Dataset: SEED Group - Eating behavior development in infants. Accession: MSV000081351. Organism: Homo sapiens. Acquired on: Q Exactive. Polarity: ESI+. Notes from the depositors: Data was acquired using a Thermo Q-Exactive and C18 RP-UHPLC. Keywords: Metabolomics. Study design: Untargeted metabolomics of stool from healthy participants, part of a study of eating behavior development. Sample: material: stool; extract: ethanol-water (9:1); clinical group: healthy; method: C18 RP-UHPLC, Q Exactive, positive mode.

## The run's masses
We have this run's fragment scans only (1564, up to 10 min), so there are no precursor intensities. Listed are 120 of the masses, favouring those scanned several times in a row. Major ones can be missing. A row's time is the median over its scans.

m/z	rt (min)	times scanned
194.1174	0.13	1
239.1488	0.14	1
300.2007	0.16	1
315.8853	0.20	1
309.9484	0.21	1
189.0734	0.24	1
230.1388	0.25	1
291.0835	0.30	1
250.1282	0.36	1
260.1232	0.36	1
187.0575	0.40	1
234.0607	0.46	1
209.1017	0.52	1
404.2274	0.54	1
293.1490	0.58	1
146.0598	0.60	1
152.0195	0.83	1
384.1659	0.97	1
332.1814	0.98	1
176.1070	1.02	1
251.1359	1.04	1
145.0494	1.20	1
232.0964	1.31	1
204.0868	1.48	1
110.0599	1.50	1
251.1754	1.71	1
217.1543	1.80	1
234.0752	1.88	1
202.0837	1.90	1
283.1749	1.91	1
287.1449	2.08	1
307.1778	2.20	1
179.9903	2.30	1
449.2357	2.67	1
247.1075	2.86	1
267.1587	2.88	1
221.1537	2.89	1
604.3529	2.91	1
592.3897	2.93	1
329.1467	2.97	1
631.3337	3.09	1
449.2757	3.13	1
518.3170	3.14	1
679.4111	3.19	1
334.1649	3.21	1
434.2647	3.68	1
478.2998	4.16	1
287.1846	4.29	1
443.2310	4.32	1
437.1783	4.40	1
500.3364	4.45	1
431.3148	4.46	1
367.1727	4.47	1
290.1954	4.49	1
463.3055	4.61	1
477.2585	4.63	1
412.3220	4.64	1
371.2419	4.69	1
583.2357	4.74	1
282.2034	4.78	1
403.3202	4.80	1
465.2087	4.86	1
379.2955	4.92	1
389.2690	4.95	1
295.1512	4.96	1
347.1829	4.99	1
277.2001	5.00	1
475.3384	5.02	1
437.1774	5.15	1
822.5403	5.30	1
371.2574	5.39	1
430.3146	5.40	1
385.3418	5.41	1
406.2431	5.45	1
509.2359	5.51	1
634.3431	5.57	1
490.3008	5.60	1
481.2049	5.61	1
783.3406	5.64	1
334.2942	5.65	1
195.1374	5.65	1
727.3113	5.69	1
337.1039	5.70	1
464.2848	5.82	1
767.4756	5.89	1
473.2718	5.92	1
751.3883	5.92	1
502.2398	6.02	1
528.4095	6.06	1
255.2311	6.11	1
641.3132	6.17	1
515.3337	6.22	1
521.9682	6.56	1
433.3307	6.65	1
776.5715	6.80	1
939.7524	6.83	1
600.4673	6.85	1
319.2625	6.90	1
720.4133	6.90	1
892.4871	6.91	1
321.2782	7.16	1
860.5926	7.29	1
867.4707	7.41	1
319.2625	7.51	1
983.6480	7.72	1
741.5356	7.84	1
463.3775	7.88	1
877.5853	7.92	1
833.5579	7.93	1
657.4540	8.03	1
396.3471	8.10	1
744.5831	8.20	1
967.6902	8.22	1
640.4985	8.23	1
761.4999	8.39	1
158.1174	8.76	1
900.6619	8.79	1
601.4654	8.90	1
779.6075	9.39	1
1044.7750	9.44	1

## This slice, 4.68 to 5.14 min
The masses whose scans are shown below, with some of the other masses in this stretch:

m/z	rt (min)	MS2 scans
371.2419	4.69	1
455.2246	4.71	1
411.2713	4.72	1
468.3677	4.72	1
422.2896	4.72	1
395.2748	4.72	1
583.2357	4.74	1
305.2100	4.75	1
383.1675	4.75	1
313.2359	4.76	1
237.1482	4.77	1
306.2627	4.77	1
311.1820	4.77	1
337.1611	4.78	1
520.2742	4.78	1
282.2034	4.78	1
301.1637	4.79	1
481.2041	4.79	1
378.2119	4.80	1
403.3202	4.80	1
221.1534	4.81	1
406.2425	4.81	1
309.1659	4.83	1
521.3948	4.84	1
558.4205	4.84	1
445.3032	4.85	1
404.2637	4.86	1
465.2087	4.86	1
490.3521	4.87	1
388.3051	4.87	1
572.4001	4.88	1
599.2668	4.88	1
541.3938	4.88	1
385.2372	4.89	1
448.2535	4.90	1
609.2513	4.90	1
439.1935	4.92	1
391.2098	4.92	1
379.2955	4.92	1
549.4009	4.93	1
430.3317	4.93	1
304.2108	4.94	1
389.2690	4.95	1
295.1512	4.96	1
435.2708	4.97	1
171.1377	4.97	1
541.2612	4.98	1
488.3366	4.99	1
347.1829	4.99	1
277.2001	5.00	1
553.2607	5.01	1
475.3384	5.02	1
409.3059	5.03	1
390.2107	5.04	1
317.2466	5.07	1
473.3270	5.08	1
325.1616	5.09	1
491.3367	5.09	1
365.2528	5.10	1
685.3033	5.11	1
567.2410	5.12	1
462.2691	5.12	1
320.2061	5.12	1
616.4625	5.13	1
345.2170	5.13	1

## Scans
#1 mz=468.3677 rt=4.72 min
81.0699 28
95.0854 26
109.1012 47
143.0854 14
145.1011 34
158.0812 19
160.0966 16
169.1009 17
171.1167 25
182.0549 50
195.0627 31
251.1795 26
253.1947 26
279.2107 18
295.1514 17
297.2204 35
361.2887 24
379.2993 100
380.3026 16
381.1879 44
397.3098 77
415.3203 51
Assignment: C27H50NO5+; most likely C27H46O5 as [M+NH4]+. No structure assigned. Estimated probability 0.93.
Peaks: m/z 81.0699 C6H9+; m/z 95.0854 C7H11+; m/z 109.1012 C8H13+; m/z 143.0854 C11H11+; m/z 145.1011 C11H13+; m/z 158.0812 C7H12NO3+; m/z 160.0966 C7H14NO3+; m/z 169.1009 C13H13+; m/z 171.1167 C13H15+; m/z 251.1795 C19H23+; m/z 253.1947 C19H25+; m/z 379.2993 C27H39O+; m/z 397.3098 C27H41O2+; m/z 415.3203 C27H43O3+ (loss of 2 H2O + NH3)

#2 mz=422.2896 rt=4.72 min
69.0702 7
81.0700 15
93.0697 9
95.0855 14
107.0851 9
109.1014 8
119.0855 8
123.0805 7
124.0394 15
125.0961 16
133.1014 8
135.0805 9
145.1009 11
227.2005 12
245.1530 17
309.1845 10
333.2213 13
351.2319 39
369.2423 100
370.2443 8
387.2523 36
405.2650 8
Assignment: C24H40NO5+; most likely C24H36O5 as [M+NH4]+. No structure assigned. Estimated probability 0.96.
Peaks: m/z 69.0702 C5H9+; m/z 81.0700 C6H9+; m/z 93.0697 C7H9+; m/z 95.0855 C7H11+; m/z 107.0851 C8H11+; m/z 109.1014 C8H13+; m/z 119.0855 C9H11+; m/z 123.0805 C8H11O+; m/z 125.0961 C8H13O+; m/z 135.0805 C9H11O+; m/z 145.1009 C11H13+; m/z 227.2005 C14H27O2+; m/z 245.1530 C16H21O2+; m/z 309.1845 C21H25O2+; m/z 333.2213 C24H29O+; m/z 351.2319 C24H31O2+; m/z 369.2423 C24H33O3+ (loss of 2 H2O + NH3); m/z 387.2523 C24H35O4+ (loss of H2O + NH3); m/z 405.2650 C24H37O5+ (loss of NH3)

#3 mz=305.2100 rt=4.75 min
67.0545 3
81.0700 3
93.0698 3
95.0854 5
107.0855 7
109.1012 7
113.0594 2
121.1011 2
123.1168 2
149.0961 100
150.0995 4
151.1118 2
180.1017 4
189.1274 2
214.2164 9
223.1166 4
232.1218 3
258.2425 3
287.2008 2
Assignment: C19H29O3+; most likely C19H28O3 as [M+H]+. No structure assigned. Estimated probability 0.93.
Peaks: m/z 95.0854 C7H11+; m/z 107.0855 C8H11+; m/z 109.1012 C8H13+; m/z 149.0961 C10H13O+
Possible structures for C19H28O3 [M+H]+ (probability): Cc1cc(C)c2c(c1C)OC(C)(CCCC(C)C(=O)O)CC2 (in silico) 0.15; none of these 0.85

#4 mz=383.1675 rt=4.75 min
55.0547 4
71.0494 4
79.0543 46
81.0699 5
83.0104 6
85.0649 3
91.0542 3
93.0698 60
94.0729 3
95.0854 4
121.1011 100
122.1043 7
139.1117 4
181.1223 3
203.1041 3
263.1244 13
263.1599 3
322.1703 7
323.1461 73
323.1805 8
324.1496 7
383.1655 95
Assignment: C17H28NaO8+; most likely C17H28O8 as [M+Na]+. No structure assigned. Estimated probability 0.97. Class: Carboxylic acids and derivatives.
Peaks: m/z 55.0547 C4H7+; m/z 79.0543 C6H7+; m/z 81.0699 C6H9+; m/z 83.0104 C2H4NaO2+; m/z 93.0698 C7H9+; m/z 95.0854 C7H11+; m/z 121.1011 C9H13+; m/z 139.1117 C9H15O+; m/z 263.1244 C13H20NaO4+; m/z 323.1461 C15H24NaO6+ (loss of C2H4O2); m/z 383.1655 C17H28NaO8+ precursor
Possible structures for C17H28O8 [M+Na]+ (probability): 4,6,8-triacetyloxynonan-2-yl acetate, CC(=O)OC(C)CC(CC(CC(C)OC(C)=O)OC(C)=O)OC(C)=O 0.06; [(2R,3R,4R,5S)-3,4,5-triacetyloxynonan-2-yl] acetate, CCCCC(OC(C)=O)C(OC(C)=O)C(OC(C)=O)C(C)OC(C)=O 0.04; none of these 0.90

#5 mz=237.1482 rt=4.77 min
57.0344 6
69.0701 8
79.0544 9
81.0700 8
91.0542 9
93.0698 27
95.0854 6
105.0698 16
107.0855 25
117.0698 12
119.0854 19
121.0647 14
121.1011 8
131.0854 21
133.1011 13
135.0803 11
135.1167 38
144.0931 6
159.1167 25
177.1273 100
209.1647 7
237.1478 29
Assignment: Level 3: related to the [M+H]+ ion of Jasmonic acid, CCC=CCC1C(=O)CCC1CC(=O)O, with +C2H2 (+26.0157 Da). Ion C14H21O3+, neutral C14H20O3. Treat the relationship as a lead only.
Peaks: m/z 57.0344 C3H5O+; m/z 69.0701 C5H9+; m/z 79.0544 C6H7+; m/z 81.0700 C6H9+; m/z 91.0542 C7H7+; m/z 93.0698 C7H9+; m/z 95.0854 C7H11+; m/z 105.0698 C8H9+; m/z 107.0855 C8H11+; m/z 117.0698 C9H9+; m/z 119.0854 C9H11+; m/z 121.0647 C8H9O+; m/z 121.1011 C9H13+; m/z 131.0854 C10H11+; m/z 135.0803 C9H11O+; m/z 135.1167 C10H15+; m/z 159.1167 C12H15+ (loss of C2H6O3); m/z 177.1273 C12H17O+ (loss of C2H4O2); m/z 237.1478 C14H21O3+ precursor

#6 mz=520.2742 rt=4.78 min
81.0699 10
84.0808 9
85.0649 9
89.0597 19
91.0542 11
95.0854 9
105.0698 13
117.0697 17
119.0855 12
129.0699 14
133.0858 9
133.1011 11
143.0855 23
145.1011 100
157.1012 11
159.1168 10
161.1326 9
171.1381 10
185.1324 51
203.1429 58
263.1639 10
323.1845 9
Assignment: C24H42NO11+; most likely C24H38O11 as [M+NH4]+. No structure assigned. Estimated probability 0.93.
Peaks: m/z 81.0699 C6H9+; m/z 85.0649 C5H9O+; m/z 89.0597 C4H9O2+; m/z 91.0542 C7H7+; m/z 95.0854 C7H11+; m/z 105.0698 C8H9+; m/z 117.0697 C9H9+; m/z 119.0855 C9H11+; m/z 129.0699 C10H9+; m/z 143.0855 C11H11+; m/z 145.1011 C11H13+; m/z 157.1012 C12H13+; m/z 159.1168 C12H15+; m/z 161.1326 C12H17+; m/z 171.1381 C10H19O2+; m/z 185.1324 C14H17+; m/z 203.1429 C14H19O+; m/z 263.1639 C16H23O3+; m/z 323.1845 C18H27O5+

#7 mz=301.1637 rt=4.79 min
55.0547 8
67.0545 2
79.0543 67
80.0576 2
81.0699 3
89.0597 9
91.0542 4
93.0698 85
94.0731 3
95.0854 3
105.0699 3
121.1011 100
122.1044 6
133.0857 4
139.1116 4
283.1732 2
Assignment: C15H25O6+; most likely C15H24O6 as [M+H]+. No structure assigned. Estimated probability 0.90.
Peaks: m/z 55.0547 C4H7+; m/z 79.0543 C6H7+; m/z 89.0597 C4H9O2+; m/z 91.0542 C7H7+; m/z 93.0698 C7H9+; m/z 121.1011 C9H13+

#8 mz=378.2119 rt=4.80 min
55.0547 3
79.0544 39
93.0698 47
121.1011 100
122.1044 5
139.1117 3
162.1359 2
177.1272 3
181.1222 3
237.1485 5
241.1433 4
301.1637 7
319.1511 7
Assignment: Appears at about the same time as scan 4, and the two masses fit one molecule, C17H28O8, as [M+Na]+ there and [M+NH4]+ here. The ion is then C17H32NO8+.
Peaks: m/z 79.0544 C6H7+; m/z 93.0698 C7H9+; m/z 121.1011 C9H13+; m/z 237.1485 C14H21O3+; m/z 241.1433 C13H21O4+; m/z 301.1637 C15H25O6+ (loss of C2H7NO2)
Possible structures for C17H28O8 [M+NH4]+ (probability): 4,6,8-triacetyloxynonan-2-yl acetate, CC(=O)OC(C)CC(CC(CC(C)OC(C)=O)OC(C)=O)OC(C)=O 0.21; [5-acetyloxy-3,3-bis(2-acetyloxyethyl)pentyl] acetate, CC(=O)OCCC(CCOC(C)=O)(CCOC(C)=O)CCOC(C)=O 0.14; [(2R,3R,4R,5S)-3,4,5-triacetyloxynonan-2-yl] acetate, CCCCC(OC(C)=O)C(OC(C)=O)C(OC(C)=O)C(C)OC(C)=O 0.06; none of these 0.59

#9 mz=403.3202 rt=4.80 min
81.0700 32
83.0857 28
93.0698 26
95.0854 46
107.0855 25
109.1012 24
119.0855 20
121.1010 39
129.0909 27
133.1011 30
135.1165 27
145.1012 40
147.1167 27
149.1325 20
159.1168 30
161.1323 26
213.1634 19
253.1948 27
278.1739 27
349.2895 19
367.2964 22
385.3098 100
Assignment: The ion is C26H43O3+. Estimated probability 1.00.
Peaks: m/z 81.0700 C6H9+; m/z 83.0857 C6H11+; m/z 93.0698 C7H9+; m/z 95.0854 C7H11+; m/z 107.0855 C8H11+; m/z 109.1012 C8H13+; m/z 119.0855 C9H11+; m/z 121.1010 C9H13+; m/z 129.0909 C7H13O2+; m/z 135.1165 C10H15+; m/z 145.1012 C11H13+; m/z 147.1167 C11H15+; m/z 149.1325 C11H17+; m/z 159.1168 C12H15+; m/z 161.1323 C12H17+; m/z 213.1634 C16H21+; m/z 349.2895 C26H37+ (loss of 3 H2O); m/z 385.3098 C26H41O2+ (loss of H2O)

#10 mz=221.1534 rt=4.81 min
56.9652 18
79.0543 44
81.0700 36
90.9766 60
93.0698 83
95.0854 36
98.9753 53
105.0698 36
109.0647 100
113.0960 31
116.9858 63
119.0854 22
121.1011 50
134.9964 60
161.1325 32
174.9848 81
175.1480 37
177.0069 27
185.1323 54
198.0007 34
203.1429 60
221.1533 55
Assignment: The ion is C14H21O2+. Estimated probability 1.00.
Peaks: m/z 79.0543 C6H7+; m/z 81.0700 C6H9+; m/z 93.0698 C7H9+; m/z 95.0854 C7H11+; m/z 105.0698 C8H9+; m/z 109.0647 C7H9O+; m/z 113.0960 C7H13O+; m/z 119.0854 C9H11+; m/z 121.1011 C9H13+; m/z 161.1325 C12H17+ (loss of C2H4O2); m/z 175.1480 C13H19+ (loss of CH2O2); m/z 185.1323 C14H17+ (loss of 2 H2O); m/z 203.1429 C14H19O+ (loss of H2O); m/z 221.1533 C14H21O2+ precursor

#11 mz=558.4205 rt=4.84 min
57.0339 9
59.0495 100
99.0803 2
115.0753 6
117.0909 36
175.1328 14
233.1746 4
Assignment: C27H56O10, seen as [M+NH4]+; assigned to PPG (9), CC(O)COC(C)COC(C)COC(C)COC(C)COC(C)COC(C)COC(C)COC(C)CO. Estimated probability 0.97.
Peaks: m/z 57.0339 C3H5O+; m/z 59.0495 C3H7O+; m/z 115.0753 C6H11O2+; m/z 117.0909 C6H13O2+; m/z 175.1328 C9H19O3+; m/z 233.1746 C12H25O4+
Possible structures for C27H56O10 [M+NH4]+ (probability): PPG (9), CC(O)COC(C)COC(C)COC(C)COC(C)COC(C)COC(C)COC(C)COC(C)CO 0.97; none of these 0.03

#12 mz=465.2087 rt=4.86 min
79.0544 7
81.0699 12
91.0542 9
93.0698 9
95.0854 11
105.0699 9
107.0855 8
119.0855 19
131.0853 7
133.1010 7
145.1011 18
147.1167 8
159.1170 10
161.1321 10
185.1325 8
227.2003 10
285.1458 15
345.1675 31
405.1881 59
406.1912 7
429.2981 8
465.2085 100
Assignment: C22H34NaO9+; most likely C22H34O9 as [M+Na]+. No structure assigned. Estimated probability 0.95.
Peaks: m/z 79.0544 C6H7+; m/z 81.0699 C6H9+; m/z 91.0542 C7H7+; m/z 93.0698 C7H9+; m/z 95.0854 C7H11+; m/z 105.0699 C8H9+; m/z 107.0855 C8H11+; m/z 119.0855 C9H11+; m/z 131.0853 C10H11+; m/z 145.1011 C11H13+; m/z 147.1167 C11H15+; m/z 159.1170 C12H15+; m/z 161.1321 C12H17+; m/z 185.1325 C14H17+; m/z 227.2003 C14H27O2+; m/z 285.1458 C16H22NaO3+; m/z 405.1881 C20H30NaO7+ (loss of C2H4O2); m/z 465.2085 C22H34NaO9+ precursor

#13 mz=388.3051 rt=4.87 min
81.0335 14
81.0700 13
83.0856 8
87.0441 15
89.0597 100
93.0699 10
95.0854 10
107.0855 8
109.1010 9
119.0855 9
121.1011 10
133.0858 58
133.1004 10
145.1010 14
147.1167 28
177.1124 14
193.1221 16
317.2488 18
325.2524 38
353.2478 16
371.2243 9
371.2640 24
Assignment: Tentative composition C21H42NO5+. Estimated probability 0.82.
Peaks: m/z 81.0335 C5H5O+; m/z 81.0700 C6H9+; m/z 83.0856 C6H11+; m/z 87.0441 C4H7O2+; m/z 93.0699 C7H9+; m/z 95.0854 C7H11+; m/z 107.0855 C8H11+; m/z 109.1010 C8H13+; m/z 119.0855 C9H11+; m/z 121.1011 C9H13+; m/z 145.1010 C11H13+; m/z 147.1167 C11H15+; m/z 193.1221 C12H17O2+; m/z 317.2488 C21H33O2+

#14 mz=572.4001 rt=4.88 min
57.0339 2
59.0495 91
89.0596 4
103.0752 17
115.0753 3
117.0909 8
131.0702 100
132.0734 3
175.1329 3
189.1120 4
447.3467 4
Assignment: C27H58NO11+; most likely C27H54O11 as [M+NH4]+. No structure assigned. Estimated probability 0.98.
Peaks: m/z 59.0495 C3H7O+; m/z 89.0596 C4H9O2+; m/z 103.0752 C5H11O2+; m/z 117.0909 C6H13O2+; m/z 131.0702 C6H11O3+; m/z 189.1120 C9H17O4+
Possible structures for C27H54O11 [M+NH4]+ (probability): CC(O)COC(C)COC(C)COC(C)COC(C)COC(C)COC(C)COC(C)COC(C)C(=O)O (in silico) 0.10; CC(O)COC(C)COC(C)COC(C)C(=O)OC(C)COC(C)COC(C)COC(C)COC(C)CO 0.08; CC(O)COC(C)COC(C)COC(C)COC(C)COC(C)COC(C)COC(C)COCCC(=O)O 0.07; none of these 0.75

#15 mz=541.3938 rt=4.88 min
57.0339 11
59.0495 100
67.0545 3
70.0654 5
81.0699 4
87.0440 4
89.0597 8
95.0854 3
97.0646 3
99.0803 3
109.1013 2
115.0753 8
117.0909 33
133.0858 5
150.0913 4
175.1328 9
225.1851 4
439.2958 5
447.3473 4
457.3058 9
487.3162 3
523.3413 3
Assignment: Appears at about the same time as scan 11, and the two masses fit one molecule, C27H56O10, as [M+NH4]+ there and [M+H]+ here. [M+H]+ of C27H56O10. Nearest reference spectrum PPG (9), CC(O)COC(C)COC(C)COC(C)COC(C)COC(C)COC(C)COC(C)COC(C)CO; the fit is partial, so an isomer is as likely.
Peaks: m/z 57.0339 C3H5O+; m/z 59.0495 C3H7O+; m/z 99.0803 C6H11O+; m/z 115.0753 C6H11O2+; m/z 117.0909 C6H13O2+; m/z 175.1328 C9H19O3+

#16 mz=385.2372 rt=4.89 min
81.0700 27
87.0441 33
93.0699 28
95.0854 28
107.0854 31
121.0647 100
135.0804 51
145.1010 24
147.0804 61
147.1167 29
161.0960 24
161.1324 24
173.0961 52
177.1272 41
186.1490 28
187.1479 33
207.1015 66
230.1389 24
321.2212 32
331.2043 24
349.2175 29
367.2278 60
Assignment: The ion is C24H33O4+. Estimated probability 1.00.
Peaks: m/z 81.0700 C6H9+; m/z 87.0441 C4H7O2+; m/z 93.0699 C7H9+; m/z 95.0854 C7H11+; m/z 107.0854 C8H11+; m/z 121.0647 C8H9O+; m/z 135.0804 C9H11O+; m/z 145.1010 C11H13+; m/z 147.0804 C10H11O+; m/z 147.1167 C11H15+; m/z 161.0960 C11H13O+; m/z 161.1324 C12H17+; m/z 173.0961 C12H13O+; m/z 177.1272 C12H17O+; m/z 187.1479 C14H19+; m/z 207.1015 C12H15O3+; m/z 321.2212 C23H29O+ (loss of CH2O2 + H2O); m/z 331.2043 C24H27O+ (loss of 3 H2O); m/z 349.2175 C24H29O2+ (loss of 2 H2O); m/z 367.2278 C24H31O3+ (loss of H2O)

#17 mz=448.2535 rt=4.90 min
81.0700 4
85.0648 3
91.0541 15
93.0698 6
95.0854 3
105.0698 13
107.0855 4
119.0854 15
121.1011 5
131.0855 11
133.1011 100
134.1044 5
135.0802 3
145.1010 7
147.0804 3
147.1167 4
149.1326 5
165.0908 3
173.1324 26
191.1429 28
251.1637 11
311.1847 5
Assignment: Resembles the [M+NH4]+ spectrum of a known compound (CC(=O)CCC1=C(C)C(OC2OC(CO)C(O)C(O)C2O)C(O)CC1(C)C, m/z 406.2435); the precursor differs by +C2H2O. Ion C21H38NO9+, neutral C21H34O9. The formula is firmer than the structure.
Peaks: m/z 81.0700 C6H9+; m/z 91.0541 C7H7+; m/z 93.0698 C7H9+; m/z 95.0854 C7H11+; m/z 105.0698 C8H9+; m/z 107.0855 C8H11+; m/z 119.0854 C9H11+; m/z 121.1011 C9H13+; m/z 131.0855 C10H11+; m/z 135.0802 C9H11O+; m/z 145.1010 C11H13+; m/z 147.0804 C10H11O+; m/z 147.1167 C11H15+; m/z 149.1326 C11H17+; m/z 173.1324 C13H17+; m/z 191.1429 C13H19O+; m/z 251.1637 C15H23O3+

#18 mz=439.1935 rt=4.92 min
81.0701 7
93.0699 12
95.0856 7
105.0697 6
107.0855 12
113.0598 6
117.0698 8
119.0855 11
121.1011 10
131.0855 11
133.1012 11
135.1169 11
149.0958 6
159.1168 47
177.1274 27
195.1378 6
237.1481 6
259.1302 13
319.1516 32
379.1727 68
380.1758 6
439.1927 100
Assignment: C20H32NaO9+; most likely C20H32O9 as [M+Na]+. No structure assigned. Estimated probability 0.97.
Peaks: m/z 81.0701 C6H9+; m/z 93.0699 C7H9+; m/z 95.0856 C7H11+; m/z 105.0697 C8H9+; m/z 107.0855 C8H11+; m/z 113.0598 C6H9O2+; m/z 117.0698 C9H9+; m/z 119.0855 C9H11+; m/z 121.1011 C9H13+; m/z 131.0855 C10H11+; m/z 135.1169 C10H15+; m/z 149.0958 C10H13O+; m/z 159.1168 C12H15+; m/z 177.1274 C12H17O+; m/z 195.1378 C12H19O2+; m/z 237.1481 C14H21O3+; m/z 259.1302 C14H20NaO3+; m/z 319.1516 C16H24NaO5+; m/z 379.1727 C18H28NaO7+ (loss of C2H4O2); m/z 439.1927 C20H32NaO9+ precursor

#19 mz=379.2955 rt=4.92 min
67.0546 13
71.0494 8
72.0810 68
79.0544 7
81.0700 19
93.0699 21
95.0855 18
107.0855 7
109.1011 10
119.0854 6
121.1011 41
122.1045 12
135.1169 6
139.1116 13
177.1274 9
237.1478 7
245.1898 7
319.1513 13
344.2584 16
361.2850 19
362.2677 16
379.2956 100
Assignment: C22H39N2O3+; most likely C22H38N2O3 as [M+H]+. No structure assigned. Estimated probability 0.75.
Peaks: m/z 67.0546 C5H7+; m/z 71.0494 C4H7O+; m/z 72.0810 C4H10N+; m/z 79.0544 C6H7+; m/z 81.0700 C6H9+; m/z 93.0699 C7H9+; m/z 95.0855 C7H11+; m/z 107.0855 C8H11+; m/z 109.1011 C8H13+; m/z 119.0854 C9H11+; m/z 121.1011 C9H13+; m/z 135.1169 C10H15+; m/z 139.1116 C9H15O+; m/z 177.1274 C12H17O+; m/z 237.1478 C14H21O3+; m/z 245.1898 C17H25O+; m/z 344.2584 C22H34NO2+ (loss of H2O + NH3); m/z 361.2850 C22H37N2O2+ (loss of H2O); m/z 362.2677 C22H36NO3+ (loss of NH3); m/z 379.2956 C22H39N2O3+ precursor

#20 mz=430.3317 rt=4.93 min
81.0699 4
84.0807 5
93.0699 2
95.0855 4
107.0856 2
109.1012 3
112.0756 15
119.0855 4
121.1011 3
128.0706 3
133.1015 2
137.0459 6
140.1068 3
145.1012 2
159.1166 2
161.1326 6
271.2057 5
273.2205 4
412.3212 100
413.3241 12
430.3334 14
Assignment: The ion is C27H44NO3+. Estimated probability 1.00.
Peaks: m/z 84.0807 C5H10N+; m/z 112.0756 C6H10NO+; m/z 119.0855 C9H11+; m/z 161.1326 C12H17+; m/z 271.2057 C19H27O+; m/z 412.3212 C27H42NO2+ (loss of H2O); m/z 430.3334 C27H44NO3+ precursor

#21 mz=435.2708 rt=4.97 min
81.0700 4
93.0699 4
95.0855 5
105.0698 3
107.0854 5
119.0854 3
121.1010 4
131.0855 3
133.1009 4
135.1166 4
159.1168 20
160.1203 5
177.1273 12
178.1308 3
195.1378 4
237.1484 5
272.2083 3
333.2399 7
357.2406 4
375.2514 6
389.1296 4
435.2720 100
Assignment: Neutral losses: C2H4O2 to 375.2514. Low-mass fragments fit 159.1168 C12H15+, 135.1166 C10H15+, 131.0855 C10H11+, 121.1010 C9H13+, 119.0854 C9H11+, 107.0854 C8H11+, 105.0698 C8H9+, 95.0855 C7H11+, 93.0699 C7H9+, 81.0700 C6H9+.

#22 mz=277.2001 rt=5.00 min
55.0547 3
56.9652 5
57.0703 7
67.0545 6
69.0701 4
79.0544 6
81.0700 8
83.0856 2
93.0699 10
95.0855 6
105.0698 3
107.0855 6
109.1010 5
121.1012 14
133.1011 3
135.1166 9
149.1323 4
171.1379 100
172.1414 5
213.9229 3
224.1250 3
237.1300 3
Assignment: C14H29O5+; most likely C14H28O5 as [M+H]+. No structure assigned. Estimated probability 0.94.
Peaks: m/z 57.0703 C4H9+; m/z 67.0545 C5H7+; m/z 79.0544 C6H7+; m/z 81.0700 C6H9+; m/z 93.0699 C7H9+; m/z 95.0855 C7H11+; m/z 107.0855 C8H11+; m/z 109.1010 C8H13+; m/z 121.1012 C9H13+; m/z 135.1166 C10H15+; m/z 171.1379 C10H19O2+

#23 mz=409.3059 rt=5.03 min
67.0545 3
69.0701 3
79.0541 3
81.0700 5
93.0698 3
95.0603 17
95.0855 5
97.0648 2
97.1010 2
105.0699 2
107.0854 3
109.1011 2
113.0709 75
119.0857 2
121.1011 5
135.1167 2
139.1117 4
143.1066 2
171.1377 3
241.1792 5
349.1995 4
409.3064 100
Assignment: Level 4: C23H40N2O4 | [M+H]+.
Peaks: m/z 69.0701 C5H9+; m/z 81.0700 C6H9+; m/z 95.0603 C5H7N2+; m/z 95.0855 C7H11+; m/z 107.0854 C8H11+; m/z 113.0709 C5H9N2O+; m/z 121.1011 C9H13+; m/z 139.1117 C9H15O+; m/z 241.1792 C14H25O3+; m/z 409.3064 C23H41N2O4+ precursor

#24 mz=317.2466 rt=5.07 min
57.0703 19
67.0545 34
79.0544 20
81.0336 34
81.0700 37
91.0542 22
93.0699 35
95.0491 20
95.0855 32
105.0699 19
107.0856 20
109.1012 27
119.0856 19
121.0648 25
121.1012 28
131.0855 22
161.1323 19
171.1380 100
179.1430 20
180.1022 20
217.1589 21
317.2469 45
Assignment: The ion is C21H33O2+. Estimated probability 0.96.
Peaks: m/z 57.0703 C4H9+; m/z 67.0545 C5H7+; m/z 79.0544 C6H7+; m/z 81.0336 C5H5O+; m/z 81.0700 C6H9+; m/z 91.0542 C7H7+; m/z 93.0699 C7H9+; m/z 95.0491 C6H7O+; m/z 95.0855 C7H11+; m/z 105.0699 C8H9+; m/z 107.0856 C8H11+; m/z 109.1012 C8H13+; m/z 119.0856 C9H11+; m/z 121.0648 C8H9O+; m/z 121.1012 C9H13+; m/z 131.0855 C10H11+; m/z 161.1323 C12H17+; m/z 171.1380 C10H19O2+; m/z 179.1430 C12H19O+; m/z 217.1589 C15H21O+; m/z 317.2469 C21H33O2+ precursor

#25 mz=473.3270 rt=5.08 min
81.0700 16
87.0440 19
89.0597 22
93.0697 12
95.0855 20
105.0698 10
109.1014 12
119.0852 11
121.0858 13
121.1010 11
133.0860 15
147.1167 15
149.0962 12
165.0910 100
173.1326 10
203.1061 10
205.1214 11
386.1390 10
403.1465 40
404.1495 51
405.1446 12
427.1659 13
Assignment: C29H45O5+; most likely C29H44O5 as [M+H]+. No structure assigned. Estimated probability 0.91.
Peaks: m/z 81.0700 C6H9+; m/z 87.0440 C4H7O2+; m/z 93.0697 C7H9+; m/z 95.0855 C7H11+; m/z 105.0698 C8H9+; m/z 109.1014 C8H13+; m/z 119.0852 C9H11+; m/z 121.0858 C5H13O3+; m/z 121.1010 C9H13+; m/z 147.1167 C11H15+; m/z 149.0962 C10H13O+; m/z 165.0910 C10H13O2+; m/z 173.1326 C13H17+; m/z 203.1061 C13H15O2+; m/z 205.1214 C13H17O2+

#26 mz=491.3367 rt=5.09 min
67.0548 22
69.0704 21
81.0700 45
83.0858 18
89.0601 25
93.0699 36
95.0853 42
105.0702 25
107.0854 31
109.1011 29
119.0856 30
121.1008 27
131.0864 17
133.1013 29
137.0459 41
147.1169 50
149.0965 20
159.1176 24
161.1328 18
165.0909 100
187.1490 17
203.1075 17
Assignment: The ion is C29H47O6+. Another ion of the same compound would help confirm this. Estimated probability 0.93.
Peaks: m/z 67.0548 C5H7+; m/z 69.0704 C5H9+; m/z 81.0700 C6H9+; m/z 83.0858 C6H11+; m/z 93.0699 C7H9+; m/z 95.0853 C7H11+; m/z 105.0702 C8H9+; m/z 107.0854 C8H11+; m/z 109.1011 C8H13+; m/z 119.0856 C9H11+; m/z 121.1008 C9H13+; m/z 131.0864 C10H11+; m/z 147.1169 C11H15+; m/z 149.0965 C10H13O+; m/z 159.1176 C12H15+; m/z 161.1328 C12H17+; m/z 165.0909 C10H13O2+; m/z 187.1490 C14H19+; m/z 203.1075 C13H15O2+

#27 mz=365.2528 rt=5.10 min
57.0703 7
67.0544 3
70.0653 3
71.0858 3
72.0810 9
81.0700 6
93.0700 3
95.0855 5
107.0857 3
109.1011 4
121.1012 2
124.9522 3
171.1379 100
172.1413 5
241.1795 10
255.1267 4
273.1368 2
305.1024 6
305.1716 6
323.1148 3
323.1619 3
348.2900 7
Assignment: C18H37O7+; most likely C18H36O7 as [M+H]+. No structure assigned. Estimated probability 0.95.
Peaks: m/z 57.0703 C4H9+; m/z 81.0700 C6H9+; m/z 95.0855 C7H11+; m/z 171.1379 C10H19O2+
Possible structures for C18H36O7 [M+H]+ (probability): CCCCCCCC(=O)OCCOCCOCCOCCOCCO 0.18; CCCCC(CC)C(=O)OCCOCCOCCOCCOCCO 0.16; none of these 0.66

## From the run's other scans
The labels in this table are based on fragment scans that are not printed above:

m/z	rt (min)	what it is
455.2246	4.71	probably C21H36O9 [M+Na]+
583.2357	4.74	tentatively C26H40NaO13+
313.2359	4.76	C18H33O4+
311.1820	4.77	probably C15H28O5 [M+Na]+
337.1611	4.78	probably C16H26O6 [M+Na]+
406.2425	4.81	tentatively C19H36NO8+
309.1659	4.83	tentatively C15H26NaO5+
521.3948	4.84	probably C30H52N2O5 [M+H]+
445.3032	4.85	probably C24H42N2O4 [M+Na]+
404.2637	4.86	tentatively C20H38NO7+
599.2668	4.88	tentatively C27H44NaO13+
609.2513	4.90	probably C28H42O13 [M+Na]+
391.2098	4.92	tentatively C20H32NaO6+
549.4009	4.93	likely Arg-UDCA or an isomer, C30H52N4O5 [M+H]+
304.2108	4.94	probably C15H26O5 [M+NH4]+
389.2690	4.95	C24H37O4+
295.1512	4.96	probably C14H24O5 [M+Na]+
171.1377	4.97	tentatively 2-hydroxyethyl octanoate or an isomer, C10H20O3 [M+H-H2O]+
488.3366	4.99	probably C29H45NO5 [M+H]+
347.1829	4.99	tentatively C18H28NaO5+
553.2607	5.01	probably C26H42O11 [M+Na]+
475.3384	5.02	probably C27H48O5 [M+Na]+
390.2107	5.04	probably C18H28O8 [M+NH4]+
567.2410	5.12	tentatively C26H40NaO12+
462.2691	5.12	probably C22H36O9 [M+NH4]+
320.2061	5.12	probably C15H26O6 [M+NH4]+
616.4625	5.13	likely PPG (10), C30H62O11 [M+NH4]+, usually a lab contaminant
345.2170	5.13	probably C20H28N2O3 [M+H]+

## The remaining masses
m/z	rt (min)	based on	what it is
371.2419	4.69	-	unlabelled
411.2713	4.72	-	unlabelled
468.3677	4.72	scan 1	probably C27H46O5 [M+NH4]+
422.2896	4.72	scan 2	probably C24H36O5 [M+NH4]+
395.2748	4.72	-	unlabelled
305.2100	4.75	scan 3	probably C19H28O3 [M+H]+
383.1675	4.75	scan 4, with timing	probably [M+Na]+ of the molecule that gives 378.2119 (C17H28O8)
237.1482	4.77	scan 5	probably C14H20O3 [M+H]+
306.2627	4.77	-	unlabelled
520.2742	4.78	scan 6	probably C24H38O11 [M+NH4]+
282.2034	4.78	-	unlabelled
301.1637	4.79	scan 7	probably C15H24O6 [M+H]+
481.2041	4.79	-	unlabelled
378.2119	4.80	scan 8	probably C17H28O8 [M+NH4]+
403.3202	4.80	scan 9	C26H43O3+
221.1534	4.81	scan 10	C14H21O2+
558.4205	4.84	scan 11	PPG (9), C27H56O10 [M+NH4]+, usually a lab contaminant
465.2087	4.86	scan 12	probably C22H34O9 [M+Na]+
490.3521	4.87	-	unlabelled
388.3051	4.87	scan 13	tentatively C21H42NO5+
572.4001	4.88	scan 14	probably C27H54O11 [M+NH4]+
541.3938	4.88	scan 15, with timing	probably [M+H]+ of the molecule that gives 558.4205 (PPG (9)), usually a lab contaminant
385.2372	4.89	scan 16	C24H33O4+
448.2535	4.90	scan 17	probably C21H34O9 [M+NH4]+
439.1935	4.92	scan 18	probably C20H32O9 [M+Na]+
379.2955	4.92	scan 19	probably C22H38N2O3 [M+H]+
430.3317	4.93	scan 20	C27H44NO3+
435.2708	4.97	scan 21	unlabelled
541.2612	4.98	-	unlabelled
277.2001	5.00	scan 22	probably C14H28O5 [M+H]+
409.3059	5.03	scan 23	probably C23H40N2O4 [M+H]+
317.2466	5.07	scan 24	C21H33O2+
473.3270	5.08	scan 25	probably C29H44O5 [M+H]+
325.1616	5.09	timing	probably [M+Na]+ of the molecule that gives 320.2061 (C15H26O6)
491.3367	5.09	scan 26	probably C29H47O6+
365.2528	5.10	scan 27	probably C18H36O7 [M+H]+
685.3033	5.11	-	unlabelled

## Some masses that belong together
- At 4.80 min, 2 masses probably come from one molecule, C17H28O8: 378.2119 [M+NH4]+ and 383.1675 [M+Na]+.
- At 4.84 min, 2 masses probably come from one molecule, PPG (9) (C27H56O10), usually a lab contaminant: 558.4205 [M+NH4]+ and 541.3938 [M+H]+.
- At 5.12 min, 2 masses probably come from one molecule, C15H26O6: 320.2061 [M+NH4]+ and 325.1616 [M+Na]+.